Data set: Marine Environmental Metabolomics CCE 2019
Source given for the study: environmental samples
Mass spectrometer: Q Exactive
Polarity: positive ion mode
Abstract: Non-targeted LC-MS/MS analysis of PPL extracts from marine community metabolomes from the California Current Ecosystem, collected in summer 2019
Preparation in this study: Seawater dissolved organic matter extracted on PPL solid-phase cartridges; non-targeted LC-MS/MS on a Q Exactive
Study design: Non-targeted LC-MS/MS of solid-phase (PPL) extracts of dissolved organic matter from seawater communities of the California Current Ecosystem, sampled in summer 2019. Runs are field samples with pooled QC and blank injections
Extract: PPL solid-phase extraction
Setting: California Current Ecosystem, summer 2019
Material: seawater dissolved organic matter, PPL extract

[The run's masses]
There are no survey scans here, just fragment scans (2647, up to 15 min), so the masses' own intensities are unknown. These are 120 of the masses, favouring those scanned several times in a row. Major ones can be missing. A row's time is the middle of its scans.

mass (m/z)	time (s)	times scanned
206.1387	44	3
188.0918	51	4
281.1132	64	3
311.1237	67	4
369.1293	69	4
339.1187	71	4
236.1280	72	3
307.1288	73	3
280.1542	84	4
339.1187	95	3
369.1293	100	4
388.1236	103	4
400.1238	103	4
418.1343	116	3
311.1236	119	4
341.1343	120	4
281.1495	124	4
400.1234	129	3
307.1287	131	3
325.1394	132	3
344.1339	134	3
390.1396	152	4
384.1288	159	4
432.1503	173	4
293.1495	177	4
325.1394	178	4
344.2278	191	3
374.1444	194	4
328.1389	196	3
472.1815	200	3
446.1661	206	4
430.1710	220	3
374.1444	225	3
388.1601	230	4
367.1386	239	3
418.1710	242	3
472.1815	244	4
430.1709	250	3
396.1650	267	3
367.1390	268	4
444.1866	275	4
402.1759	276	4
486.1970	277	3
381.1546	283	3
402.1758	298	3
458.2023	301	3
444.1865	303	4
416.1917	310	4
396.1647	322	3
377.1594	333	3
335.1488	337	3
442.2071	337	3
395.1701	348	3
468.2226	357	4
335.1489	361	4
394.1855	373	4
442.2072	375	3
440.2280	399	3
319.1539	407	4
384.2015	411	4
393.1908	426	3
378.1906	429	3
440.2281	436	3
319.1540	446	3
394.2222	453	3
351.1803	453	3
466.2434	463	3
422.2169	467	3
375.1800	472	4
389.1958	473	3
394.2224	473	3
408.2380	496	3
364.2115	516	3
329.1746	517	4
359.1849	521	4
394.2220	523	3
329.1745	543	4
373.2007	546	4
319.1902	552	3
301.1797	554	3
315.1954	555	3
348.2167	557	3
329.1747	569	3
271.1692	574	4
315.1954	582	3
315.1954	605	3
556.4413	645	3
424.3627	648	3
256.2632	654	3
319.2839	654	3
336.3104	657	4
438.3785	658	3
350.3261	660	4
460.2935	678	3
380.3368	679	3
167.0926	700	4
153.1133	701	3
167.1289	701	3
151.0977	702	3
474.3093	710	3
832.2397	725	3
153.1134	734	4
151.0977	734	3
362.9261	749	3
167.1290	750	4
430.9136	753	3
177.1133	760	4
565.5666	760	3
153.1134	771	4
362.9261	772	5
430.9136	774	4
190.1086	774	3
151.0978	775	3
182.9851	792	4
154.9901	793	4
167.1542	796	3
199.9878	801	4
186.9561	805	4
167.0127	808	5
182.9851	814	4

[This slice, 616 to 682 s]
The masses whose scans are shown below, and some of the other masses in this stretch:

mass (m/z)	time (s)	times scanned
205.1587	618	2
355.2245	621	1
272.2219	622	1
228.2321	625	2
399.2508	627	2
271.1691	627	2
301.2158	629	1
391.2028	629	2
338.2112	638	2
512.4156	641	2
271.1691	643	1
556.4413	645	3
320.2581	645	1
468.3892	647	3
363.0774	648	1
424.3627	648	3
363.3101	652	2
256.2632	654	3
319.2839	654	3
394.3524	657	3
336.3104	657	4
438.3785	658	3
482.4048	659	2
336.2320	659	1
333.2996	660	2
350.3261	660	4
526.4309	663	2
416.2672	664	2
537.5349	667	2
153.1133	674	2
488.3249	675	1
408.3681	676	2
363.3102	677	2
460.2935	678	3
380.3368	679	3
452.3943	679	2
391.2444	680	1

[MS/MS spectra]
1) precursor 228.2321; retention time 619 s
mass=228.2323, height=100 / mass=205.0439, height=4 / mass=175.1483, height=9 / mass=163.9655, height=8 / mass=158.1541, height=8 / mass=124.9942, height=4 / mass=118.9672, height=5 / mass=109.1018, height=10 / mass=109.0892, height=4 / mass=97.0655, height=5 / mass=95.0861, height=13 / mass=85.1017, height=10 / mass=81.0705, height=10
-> The ion is C14H30NO+.
Assigned peaks:
- m/z 228.2323 precursor
- m/z 158.1541 C9H20NO+ (C5H10 lost)
- m/z 109.1018 C8H13+
- m/z 97.0655 C6H9O+
- m/z 95.0861 C7H11+
- m/z 85.1017 C6H13+ (C8H17NO lost)
- m/z 81.0705 C6H9+

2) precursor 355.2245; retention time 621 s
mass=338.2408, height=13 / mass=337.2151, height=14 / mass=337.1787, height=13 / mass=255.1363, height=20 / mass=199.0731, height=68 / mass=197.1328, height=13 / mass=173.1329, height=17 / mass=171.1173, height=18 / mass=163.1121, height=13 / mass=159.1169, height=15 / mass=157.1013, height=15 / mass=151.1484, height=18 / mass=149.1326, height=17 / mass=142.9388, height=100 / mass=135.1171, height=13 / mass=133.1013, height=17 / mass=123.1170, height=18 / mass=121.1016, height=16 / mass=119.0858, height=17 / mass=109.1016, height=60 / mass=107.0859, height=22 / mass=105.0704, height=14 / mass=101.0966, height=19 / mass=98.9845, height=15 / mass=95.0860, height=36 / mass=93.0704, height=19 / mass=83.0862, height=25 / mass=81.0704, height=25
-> Tentative composition C21H32NaO3+. Another ion of the same compound would help confirm this.
Assigned peaks:
- m/z 337.2151 C21H30NaO2+ (H2O lost)
- m/z 255.1363 C15H20NaO2+ (C6H12O lost)
- m/z 199.0731 C11H12NaO2+ (C10H20O lost)
- m/z 197.1328 C15H17+
- m/z 173.1329 C13H17+ (C8H15NaO3 lost)
- m/z 171.1173 C13H15+ (C8H17NaO3 lost)
- m/z 163.1121 C11H15O+ (C10H17NaO2 lost)
- m/z 159.1169 C12H15+ (C9H17NaO3 lost)
- m/z 151.1484 C11H19+
- m/z 149.1326 C11H17+
- m/z 135.1171 C10H15+
- m/z 133.1013 C10H13+
- m/z 123.1170 C9H15+
- m/z 121.1016 C9H13+
- m/z 119.0858 C9H11+
- m/z 109.1016 C8H13+
- m/z 107.0859 C8H11+
- m/z 105.0704 C8H9+
- m/z 101.0966 C6H13O+
- m/z 95.0860 C7H11+
- m/z 93.0704 C7H9+
- m/z 83.0862 C6H11+
- m/z 81.0704 C6H9+

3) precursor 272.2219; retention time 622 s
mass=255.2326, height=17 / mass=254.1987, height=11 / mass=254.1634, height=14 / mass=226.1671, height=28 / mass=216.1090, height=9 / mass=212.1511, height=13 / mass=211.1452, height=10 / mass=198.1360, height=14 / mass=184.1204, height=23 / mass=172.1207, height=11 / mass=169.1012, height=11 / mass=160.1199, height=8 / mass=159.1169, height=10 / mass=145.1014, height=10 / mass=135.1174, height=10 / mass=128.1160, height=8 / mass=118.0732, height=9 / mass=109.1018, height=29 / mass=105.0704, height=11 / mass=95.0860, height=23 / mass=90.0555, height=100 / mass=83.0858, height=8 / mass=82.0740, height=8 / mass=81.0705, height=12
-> Tentatively 2-(dodecanoylamino)propanoic acid, CCCCCCCCCCCC(=O)NC(C)C(=O)O or a related isomer (C15H29NO3, [M+H]+). Class: Carboxylic acids and derivatives.
Candidates for C15H29NO3 [M+H]+, with the chance of each:
- 41% 2-(dodecanoylamino)propanoic acid, CCCCCCCCCCCC(=O)NC(C)C(=O)O
- 6% N-Dodecanoyl-N-methylglycine, CCCCCCCCCCCC(=O)N(C)CC(=O)O
- 53% something else
Assigned peaks:
- m/z 159.1169 C12H15+
- m/z 135.1174 C10H15+
- m/z 109.1018 C8H13+ (C7H17NO3 lost)
- m/z 105.0704 C8H9+
- m/z 95.0860 C7H11+ (C8H19NO3 lost)
- m/z 90.0555 C3H8NO2+ (C12H22O lost)
- m/z 83.0858 C6H11+ (C9H19NO3 lost)
- m/z 81.0705 C6H9+ (C9H21NO3 lost)

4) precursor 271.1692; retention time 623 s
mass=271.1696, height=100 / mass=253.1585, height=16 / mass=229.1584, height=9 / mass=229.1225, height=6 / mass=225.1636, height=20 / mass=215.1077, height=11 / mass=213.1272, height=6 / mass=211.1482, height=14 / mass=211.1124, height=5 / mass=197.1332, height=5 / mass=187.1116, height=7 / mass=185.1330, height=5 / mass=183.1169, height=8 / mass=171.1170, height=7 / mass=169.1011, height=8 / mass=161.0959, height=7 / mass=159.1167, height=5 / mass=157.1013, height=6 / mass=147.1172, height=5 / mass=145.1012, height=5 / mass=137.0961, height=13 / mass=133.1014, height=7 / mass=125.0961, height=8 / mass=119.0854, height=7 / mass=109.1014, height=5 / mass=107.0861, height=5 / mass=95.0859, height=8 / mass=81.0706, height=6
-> The ion is C18H23O2+.
Assigned peaks:
- m/z 271.1696 precursor
- m/z 253.1585 C18H21O+ (H2O lost)
- m/z 229.1584 C16H21O+ (C2H2O lost)
- m/z 229.1225 C15H17O2+ (C3H6 lost)
- m/z 225.1636 C17H21+ (CH2O2 lost)
- m/z 215.1077 C14H15O2+ (C4H8 lost)
- m/z 213.1272 C15H17O+ (C3H6O lost)
- m/z 211.1482 C16H19+ (C2H4O2 lost)
- m/z 211.1124 C15H15O+ (C3H8O lost)
- m/z 197.1332 C15H17+ (C3H6O2 lost)
- m/z 187.1116 C13H15O+ (C5H8O lost)
- m/z 185.1330 C14H17+ (C4H6O2 lost)
- m/z 183.1169 C14H15+ (C4H8O2 lost)
- m/z 171.1170 C13H15+ (C5H8O2 lost)
- m/z 169.1011 C13H13+ (C5H10O2 lost)
- m/z 161.0959 C11H13O+ (C7H10O lost)
- m/z 159.1167 C12H15+ (C6H8O2 lost)
- m/z 147.1172 C11H15+ (C7H8O2 lost)
- m/z 137.0961 C9H13O+ (C9H10O lost)
- m/z 133.1014 C10H13+ (C8H10O2 lost)
- m/z 125.0961 C8H13O+ (C10H10O lost)
- m/z 119.0854 C9H11+ (C9H12O2 lost)
- m/z 109.1014 C8H13+ (C10H10O2 lost)
- m/z 107.0861 C8H11+ (C10H12O2 lost)
- m/z 95.0859 C7H11+ (C11H12O2 lost)
- m/z 81.0706 C6H9+ (C12H14O2 lost)

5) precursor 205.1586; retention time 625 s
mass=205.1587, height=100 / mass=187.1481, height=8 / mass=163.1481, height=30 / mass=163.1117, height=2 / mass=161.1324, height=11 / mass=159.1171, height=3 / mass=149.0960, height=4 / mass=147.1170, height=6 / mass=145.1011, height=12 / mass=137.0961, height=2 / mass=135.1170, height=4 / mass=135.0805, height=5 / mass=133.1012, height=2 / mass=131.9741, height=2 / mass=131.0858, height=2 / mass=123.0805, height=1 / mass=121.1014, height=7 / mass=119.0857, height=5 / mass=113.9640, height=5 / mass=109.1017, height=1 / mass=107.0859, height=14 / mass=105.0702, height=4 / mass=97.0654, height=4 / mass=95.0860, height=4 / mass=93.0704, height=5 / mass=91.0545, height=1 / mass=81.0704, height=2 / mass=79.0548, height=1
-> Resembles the [M+H-2H2O]+ spectrum of 5-hydroxyculmorin (CC1(C)C(O)CCC2(C)C3C(O)CC2(C)C(O)C31, m/z 219.1743); the precursor differs by -CH2. That gives C14H21O+. Treat the relationship as a lead only.
Assigned peaks:
- m/z 205.1587 precursor
- m/z 187.1481 C14H19+ (H2O lost)
- m/z 163.1481 C12H19+ (C2H2O lost)
- m/z 163.1117 C11H15O+ (C3H6 lost)
- m/z 161.1324 C12H17+ (C2H4O lost)
- m/z 159.1171 C12H15+ (C2H6O lost)
- m/z 149.0960 C10H13O+ (C4H8 lost)
- m/z 147.1170 C11H15+ (C3H6O lost)
- m/z 137.0961 C9H13O+ (C5H8 lost)
- m/z 135.1170 C10H15+ (C4H6O lost)
- m/z 135.0805 C9H11O+ (C5H10 lost)
- m/z 133.1012 C10H13+ (C4H8O lost)
- m/z 131.0858 C10H11+ (C4H10O lost)
- m/z 123.0805 C8H11O+ (C6H10 lost)
- m/z 121.1014 C9H13+ (C5H8O lost)
- m/z 119.0857 C9H11+ (C5H10O lost)
- m/z 109.1017 C8H13+ (C6H8O lost)
- m/z 107.0859 C8H11+ (C6H10O lost)
- m/z 105.0702 C8H9+ (C6H12O lost)
- m/z 97.0654 C6H9O+ (C8H12 lost)
- m/z 95.0860 C7H11+ (C7H10O lost)
- m/z 93.0704 C7H9+ (C7H12O lost)
- m/z 91.0545 C7H7+ (C7H14O lost)
- m/z 81.0704 C6H9+ (C8H12O lost)
- m/z 79.0548 C6H7+ (C8H14O lost)

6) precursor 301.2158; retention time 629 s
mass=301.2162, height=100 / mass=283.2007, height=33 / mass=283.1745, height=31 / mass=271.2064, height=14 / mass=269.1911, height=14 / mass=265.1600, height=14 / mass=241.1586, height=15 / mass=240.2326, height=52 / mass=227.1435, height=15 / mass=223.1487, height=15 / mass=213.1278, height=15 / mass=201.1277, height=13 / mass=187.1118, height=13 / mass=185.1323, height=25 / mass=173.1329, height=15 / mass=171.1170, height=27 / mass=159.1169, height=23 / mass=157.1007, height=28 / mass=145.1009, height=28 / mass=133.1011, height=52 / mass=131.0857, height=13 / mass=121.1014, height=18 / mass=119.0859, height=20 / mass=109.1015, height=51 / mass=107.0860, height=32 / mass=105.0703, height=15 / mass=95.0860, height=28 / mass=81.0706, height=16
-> The ion is C20H29O2+.
Assigned peaks:
- m/z 301.2162 precursor
- m/z 271.2064 C19H27O+ (CH2O lost)
- m/z 269.1911 C19H25O+ (CH4O lost)
- m/z 241.1586 C17H21O+ (C3H8O lost)
- m/z 227.1435 C16H19O+ (C4H10O lost)
- m/z 223.1487 C17H19+
- m/z 213.1278 C15H17O+ (C5H12O lost)
- m/z 201.1277 C14H17O+ (C6H12O lost)
- m/z 187.1118 C13H15O+ (C7H14O lost)
- m/z 185.1323 C14H17+ (C6H12O2 lost)
- m/z 173.1329 C13H17+ (C7H12O2 lost)
- m/z 171.1170 C13H15+ (C7H14O2 lost)
- m/z 159.1169 C12H15+ (C8H14O2 lost)
- m/z 133.1011 C10H13+ (C10H16O2 lost)
- m/z 131.0857 C10H11+ (C10H18O2 lost)
- m/z 121.1014 C9H13+ (C11H16O2 lost)
- m/z 119.0859 C9H11+ (C11H18O2 lost)
- m/z 109.1015 C8H13+ (C12H16O2 lost)
- m/z 107.0860 C8H11+ (C12H18O2 lost)
- m/z 105.0703 C8H9+ (C12H20O2 lost)
- m/z 95.0860 C7H11+
- m/z 81.0706 C6H9+

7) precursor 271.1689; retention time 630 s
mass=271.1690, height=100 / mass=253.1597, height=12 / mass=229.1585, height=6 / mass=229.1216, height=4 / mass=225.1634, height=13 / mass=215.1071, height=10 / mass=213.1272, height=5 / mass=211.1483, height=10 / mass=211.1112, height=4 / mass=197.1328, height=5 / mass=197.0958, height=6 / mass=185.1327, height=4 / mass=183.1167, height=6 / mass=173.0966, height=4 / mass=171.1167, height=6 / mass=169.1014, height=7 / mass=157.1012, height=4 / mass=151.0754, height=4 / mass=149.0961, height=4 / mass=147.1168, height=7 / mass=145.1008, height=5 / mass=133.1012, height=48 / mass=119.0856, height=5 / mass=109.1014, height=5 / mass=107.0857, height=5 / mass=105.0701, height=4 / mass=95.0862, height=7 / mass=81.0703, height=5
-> The ion is C18H23O2+.
Assigned peaks:
- m/z 271.1690 precursor
- m/z 253.1597 C18H21O+ (H2O lost)
- m/z 229.1585 C16H21O+ (C2H2O lost)
- m/z 225.1634 C17H21+ (CH2O2 lost)
- m/z 215.1071 C14H15O2+ (C4H8 lost)
- m/z 213.1272 C15H17O+ (C3H6O lost)
- m/z 211.1483 C16H19+ (C2H4O2 lost)
- m/z 197.1328 C15H17+ (C3H6O2 lost)
- m/z 197.0958 C14H13O+ (C4H10O lost)
- m/z 185.1327 C14H17+ (C4H6O2 lost)
- m/z 183.1167 C14H15+ (C4H8O2 lost)
- m/z 171.1167 C13H15+ (C5H8O2 lost)
- m/z 169.1014 C13H13+ (C5H10O2 lost)
- m/z 151.0754 C9H11O2+ (C9H12 lost)
- m/z 149.0961 C10H13O+ (C8H10O lost)
- m/z 147.1168 C11H15+ (C7H8O2 lost)
- m/z 133.1012 C10H13+ (C8H10O2 lost)
- m/z 119.0856 C9H11+ (C9H12O2 lost)
- m/z 109.1014 C8H13+ (C10H10O2 lost)
- m/z 107.0857 C8H11+ (C10H12O2 lost)
- m/z 105.0701 C8H9+ (C10H14O2 lost)
- m/z 95.0862 C7H11+ (C11H12O2 lost)
- m/z 81.0703 C6H9+ (C12H14O2 lost)

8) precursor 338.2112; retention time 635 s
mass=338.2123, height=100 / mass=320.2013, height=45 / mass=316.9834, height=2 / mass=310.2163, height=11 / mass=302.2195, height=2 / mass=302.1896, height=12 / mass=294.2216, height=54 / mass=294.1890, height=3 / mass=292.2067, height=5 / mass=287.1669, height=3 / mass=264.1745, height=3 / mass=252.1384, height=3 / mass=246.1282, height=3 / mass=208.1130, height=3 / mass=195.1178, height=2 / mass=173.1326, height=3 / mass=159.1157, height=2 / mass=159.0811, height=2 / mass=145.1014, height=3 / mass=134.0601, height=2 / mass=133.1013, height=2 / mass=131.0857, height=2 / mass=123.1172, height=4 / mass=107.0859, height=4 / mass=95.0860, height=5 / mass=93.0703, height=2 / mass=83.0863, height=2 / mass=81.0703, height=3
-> The ion is C22H28NO2+.
Assigned peaks:
- m/z 338.2123 precursor
- m/z 320.2013 C22H26NO+ (H2O lost)
- m/z 294.2216 C21H28N+ (CO2 lost)
- m/z 292.2067 C21H26N+ (CH2O2 lost)
- m/z 264.1745 C19H22N+ (C3H6O2 lost)
- m/z 252.1384 C17H18NO+ (C5H10O lost)
- m/z 208.1130 C15H14N+ (C7H14O2 lost)
- m/z 173.1326 C13H17+ (C9H11NO2 lost)
- m/z 159.0811 C11H11O+ (C11H17NO lost)
- m/z 134.0601 C8H8NO+
- m/z 133.1013 C10H13+
- m/z 123.1172 C9H15+
- m/z 107.0859 C8H11+
- m/z 95.0860 C7H11+
- m/z 81.0703 C6H9+

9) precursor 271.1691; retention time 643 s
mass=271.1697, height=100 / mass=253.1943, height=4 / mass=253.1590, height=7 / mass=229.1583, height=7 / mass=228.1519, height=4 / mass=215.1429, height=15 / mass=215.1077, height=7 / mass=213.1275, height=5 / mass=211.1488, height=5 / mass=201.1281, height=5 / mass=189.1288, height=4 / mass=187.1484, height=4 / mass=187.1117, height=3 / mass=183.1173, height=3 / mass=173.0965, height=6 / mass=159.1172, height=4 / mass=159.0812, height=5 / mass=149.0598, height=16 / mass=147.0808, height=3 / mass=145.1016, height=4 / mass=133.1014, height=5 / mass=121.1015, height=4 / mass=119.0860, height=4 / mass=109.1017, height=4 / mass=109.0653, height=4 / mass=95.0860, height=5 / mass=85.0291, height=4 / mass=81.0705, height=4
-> The ion is C18H23O2+.
Assigned peaks:
- m/z 271.1697 precursor
- m/z 253.1590 C18H21O+ (H2O lost)
- m/z 229.1583 C16H21O+ (C2H2O lost)
- m/z 228.1519 C16H20O+•
- m/z 215.1429 C15H19O+ (C3H4O lost)
- m/z 215.1077 C14H15O2+ (C4H8 lost)
- m/z 213.1275 C15H17O+ (C3H6O lost)
- m/z 211.1488 C16H19+ (C2H4O2 lost)
- m/z 201.1281 C14H17O+ (C4H6O lost)
- m/z 189.1288 C13H17O+ (C5H6O lost)
- m/z 187.1484 C14H19+ (C4H4O2 lost)
- m/z 187.1117 C13H15O+ (C5H8O lost)
- m/z 183.1173 C14H15+ (C4H8O2 lost)
- m/z 159.1172 C12H15+ (C6H8O2 lost)
- m/z 159.0812 C11H11O+ (C7H12O lost)
- m/z 149.0598 C9H9O2+ (C9H14 lost)
- m/z 147.0808 C10H11O+ (C8H12O lost)
- m/z 133.1014 C10H13+ (C8H10O2 lost)
- m/z 121.1015 C9H13+ (C9H10O2 lost)
- m/z 119.0860 C9H11+ (C9H12O2 lost)
- m/z 109.1017 C8H13+ (C10H10O2 lost)
- m/z 109.0653 C7H9O+ (C11H14O lost)
- m/z 95.0860 C7H11+ (C11H12O2 lost)
- m/z 85.0291 C4H5O2+ (C14H18 lost)
- m/z 81.0705 C6H9+ (C12H14O2 lost)

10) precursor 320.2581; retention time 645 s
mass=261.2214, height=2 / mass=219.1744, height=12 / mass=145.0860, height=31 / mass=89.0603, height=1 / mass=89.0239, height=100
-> Tentative composition C20H34NO2+. Some main peaks are unassigned, so the spectrum may be mixed.

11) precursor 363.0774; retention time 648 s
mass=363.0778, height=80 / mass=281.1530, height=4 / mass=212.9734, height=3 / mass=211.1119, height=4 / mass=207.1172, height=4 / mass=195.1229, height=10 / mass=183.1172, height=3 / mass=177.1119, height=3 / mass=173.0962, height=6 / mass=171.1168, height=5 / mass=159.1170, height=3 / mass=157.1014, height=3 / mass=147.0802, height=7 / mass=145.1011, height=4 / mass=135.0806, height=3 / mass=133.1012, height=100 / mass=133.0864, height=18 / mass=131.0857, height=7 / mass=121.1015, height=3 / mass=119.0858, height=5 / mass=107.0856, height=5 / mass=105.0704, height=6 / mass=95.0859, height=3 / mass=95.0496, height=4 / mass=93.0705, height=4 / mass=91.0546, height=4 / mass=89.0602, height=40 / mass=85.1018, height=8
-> Low-mass fragments fit 133.1012 C10H13+, 133.0864 C6H13O3+, 131.0857 C10H11+, 119.0858 C9H11+, 107.0856 C8H11+, 105.0704 C8H9+, 89.0602 C4H9O2+, 85.1018 C6H13+. Ranked ion formulas (unconfirmed): C14H20ClN2O5S+ 0.12. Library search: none.

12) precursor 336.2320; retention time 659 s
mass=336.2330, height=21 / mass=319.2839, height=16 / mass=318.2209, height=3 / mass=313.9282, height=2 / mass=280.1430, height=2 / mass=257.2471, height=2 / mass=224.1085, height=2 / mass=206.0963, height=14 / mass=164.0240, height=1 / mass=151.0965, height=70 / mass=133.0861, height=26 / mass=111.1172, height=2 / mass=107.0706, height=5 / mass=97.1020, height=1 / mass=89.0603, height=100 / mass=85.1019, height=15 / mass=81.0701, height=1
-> Low-mass fragments fit 133.0861 C6H13O3+, 89.0603 C4H9O2+, 85.1019 C6H13+. No confident formula. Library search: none.

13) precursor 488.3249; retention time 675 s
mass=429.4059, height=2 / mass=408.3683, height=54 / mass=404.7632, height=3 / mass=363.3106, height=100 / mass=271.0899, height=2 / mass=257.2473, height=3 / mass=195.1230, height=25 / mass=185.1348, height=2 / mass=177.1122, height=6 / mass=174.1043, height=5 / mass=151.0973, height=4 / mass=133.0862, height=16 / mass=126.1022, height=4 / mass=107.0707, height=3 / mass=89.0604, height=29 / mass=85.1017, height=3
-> Neutral losses: SO3 to 408.3683. Low-mass fragments fit 133.0862 C6H13O3+, 89.0604 C4H9O2+. No confident formula. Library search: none.

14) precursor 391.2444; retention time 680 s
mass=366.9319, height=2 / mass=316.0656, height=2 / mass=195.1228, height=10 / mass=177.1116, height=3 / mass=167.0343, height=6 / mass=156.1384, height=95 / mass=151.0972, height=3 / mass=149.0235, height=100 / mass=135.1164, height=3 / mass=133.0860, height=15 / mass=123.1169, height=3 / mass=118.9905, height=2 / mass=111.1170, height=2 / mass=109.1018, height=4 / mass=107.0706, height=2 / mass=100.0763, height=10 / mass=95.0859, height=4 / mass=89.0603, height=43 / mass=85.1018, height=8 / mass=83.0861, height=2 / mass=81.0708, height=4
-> Low-mass fragments fit 156.1384 C9H18NO+, 133.0860 C6H13O3+, 100.0763 C5H10NO+, 89.0603 C4H9O2+, 85.1018 C6H13+. No confident formula. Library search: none.

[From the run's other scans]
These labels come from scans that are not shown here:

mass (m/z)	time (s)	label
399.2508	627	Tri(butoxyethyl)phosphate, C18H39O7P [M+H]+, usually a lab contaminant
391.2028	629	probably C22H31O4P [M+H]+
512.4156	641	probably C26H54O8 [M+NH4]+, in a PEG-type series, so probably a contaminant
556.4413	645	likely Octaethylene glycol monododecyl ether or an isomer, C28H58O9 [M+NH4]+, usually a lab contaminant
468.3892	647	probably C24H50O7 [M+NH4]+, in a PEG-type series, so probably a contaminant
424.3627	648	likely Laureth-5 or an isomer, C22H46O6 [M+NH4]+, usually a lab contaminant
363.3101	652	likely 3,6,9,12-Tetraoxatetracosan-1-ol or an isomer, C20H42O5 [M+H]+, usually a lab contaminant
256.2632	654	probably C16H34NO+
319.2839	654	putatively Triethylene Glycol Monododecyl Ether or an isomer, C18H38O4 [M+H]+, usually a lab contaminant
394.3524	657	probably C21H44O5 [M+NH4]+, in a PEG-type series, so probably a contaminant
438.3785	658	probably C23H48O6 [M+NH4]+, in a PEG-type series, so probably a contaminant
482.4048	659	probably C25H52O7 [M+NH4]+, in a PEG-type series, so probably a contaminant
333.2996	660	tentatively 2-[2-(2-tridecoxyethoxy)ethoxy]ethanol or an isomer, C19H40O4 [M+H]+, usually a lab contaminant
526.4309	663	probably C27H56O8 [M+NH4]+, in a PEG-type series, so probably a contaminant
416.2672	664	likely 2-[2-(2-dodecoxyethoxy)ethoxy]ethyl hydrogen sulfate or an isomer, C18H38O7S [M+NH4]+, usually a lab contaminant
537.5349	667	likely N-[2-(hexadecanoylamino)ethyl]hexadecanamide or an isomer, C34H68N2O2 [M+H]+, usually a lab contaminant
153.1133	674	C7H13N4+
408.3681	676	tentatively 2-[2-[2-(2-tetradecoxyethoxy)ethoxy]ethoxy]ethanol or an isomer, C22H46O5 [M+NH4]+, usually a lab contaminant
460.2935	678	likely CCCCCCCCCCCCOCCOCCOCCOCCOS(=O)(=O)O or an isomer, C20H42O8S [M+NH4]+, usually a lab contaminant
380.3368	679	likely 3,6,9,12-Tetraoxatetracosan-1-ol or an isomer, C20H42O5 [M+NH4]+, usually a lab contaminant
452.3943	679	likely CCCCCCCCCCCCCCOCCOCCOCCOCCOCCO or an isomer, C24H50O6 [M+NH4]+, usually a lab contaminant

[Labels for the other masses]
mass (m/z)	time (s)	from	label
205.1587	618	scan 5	C14H21O+
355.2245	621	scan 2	tentatively C21H32NaO3+
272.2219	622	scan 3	tentatively 2-(dodecanoylamino)propanoic acid or an isomer, C15H29NO3 [M+H]+
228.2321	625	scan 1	C14H30NO+
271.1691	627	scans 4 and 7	C18H23O2+
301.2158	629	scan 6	C20H29O2+
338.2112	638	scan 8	C22H28NO2+
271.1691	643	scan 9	C18H23O2+
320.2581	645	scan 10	tentatively C20H34NO2+ (the spectrum may be mixed)
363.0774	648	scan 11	not assigned
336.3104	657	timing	probably [M+NH4]+ of the molecule that gives 319.2839 (putatively Triethylene Glycol Monododecyl Ether or an isomer), usually a lab contaminant
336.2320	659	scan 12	not assigned
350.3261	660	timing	probably [M+NH4]+ of the molecule that gives 333.2996 (tentatively 2-[2-(2-tridecoxyethoxy)ethoxy]ethanol or an isomer), usually a lab contaminant
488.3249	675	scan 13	not assigned
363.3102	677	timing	probably [M+H]+ of the molecule that gives 380.3368 (likely 3,6,9,12-Tetraoxatetracosan-1-ol or an isomer), usually a lab contaminant
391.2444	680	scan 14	not assigned

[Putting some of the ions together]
- At 654 s, 2 masses probably come from one molecule, putatively Triethylene Glycol Monododecyl Ether or an isomer (C18H38O4), usually a lab contaminant: 319.2839 [M+H]+ and 336.3104 [M+NH4]+.
- At 660 s, 2 masses probably come from one molecule, tentatively 2-[2-(2-tridecoxyethoxy)ethoxy]ethanol or an isomer (C19H40O4), usually a lab contaminant: 333.2996 [M+H]+ and 350.3261 [M+NH4]+.
- At 679 s, 2 masses probably come from one molecule, likely 3,6,9,12-Tetraoxatetracosan-1-ol or an isomer (C20H42O5), usually a lab contaminant: 380.3368 [M+NH4]+ and 363.3102 [M+H]+.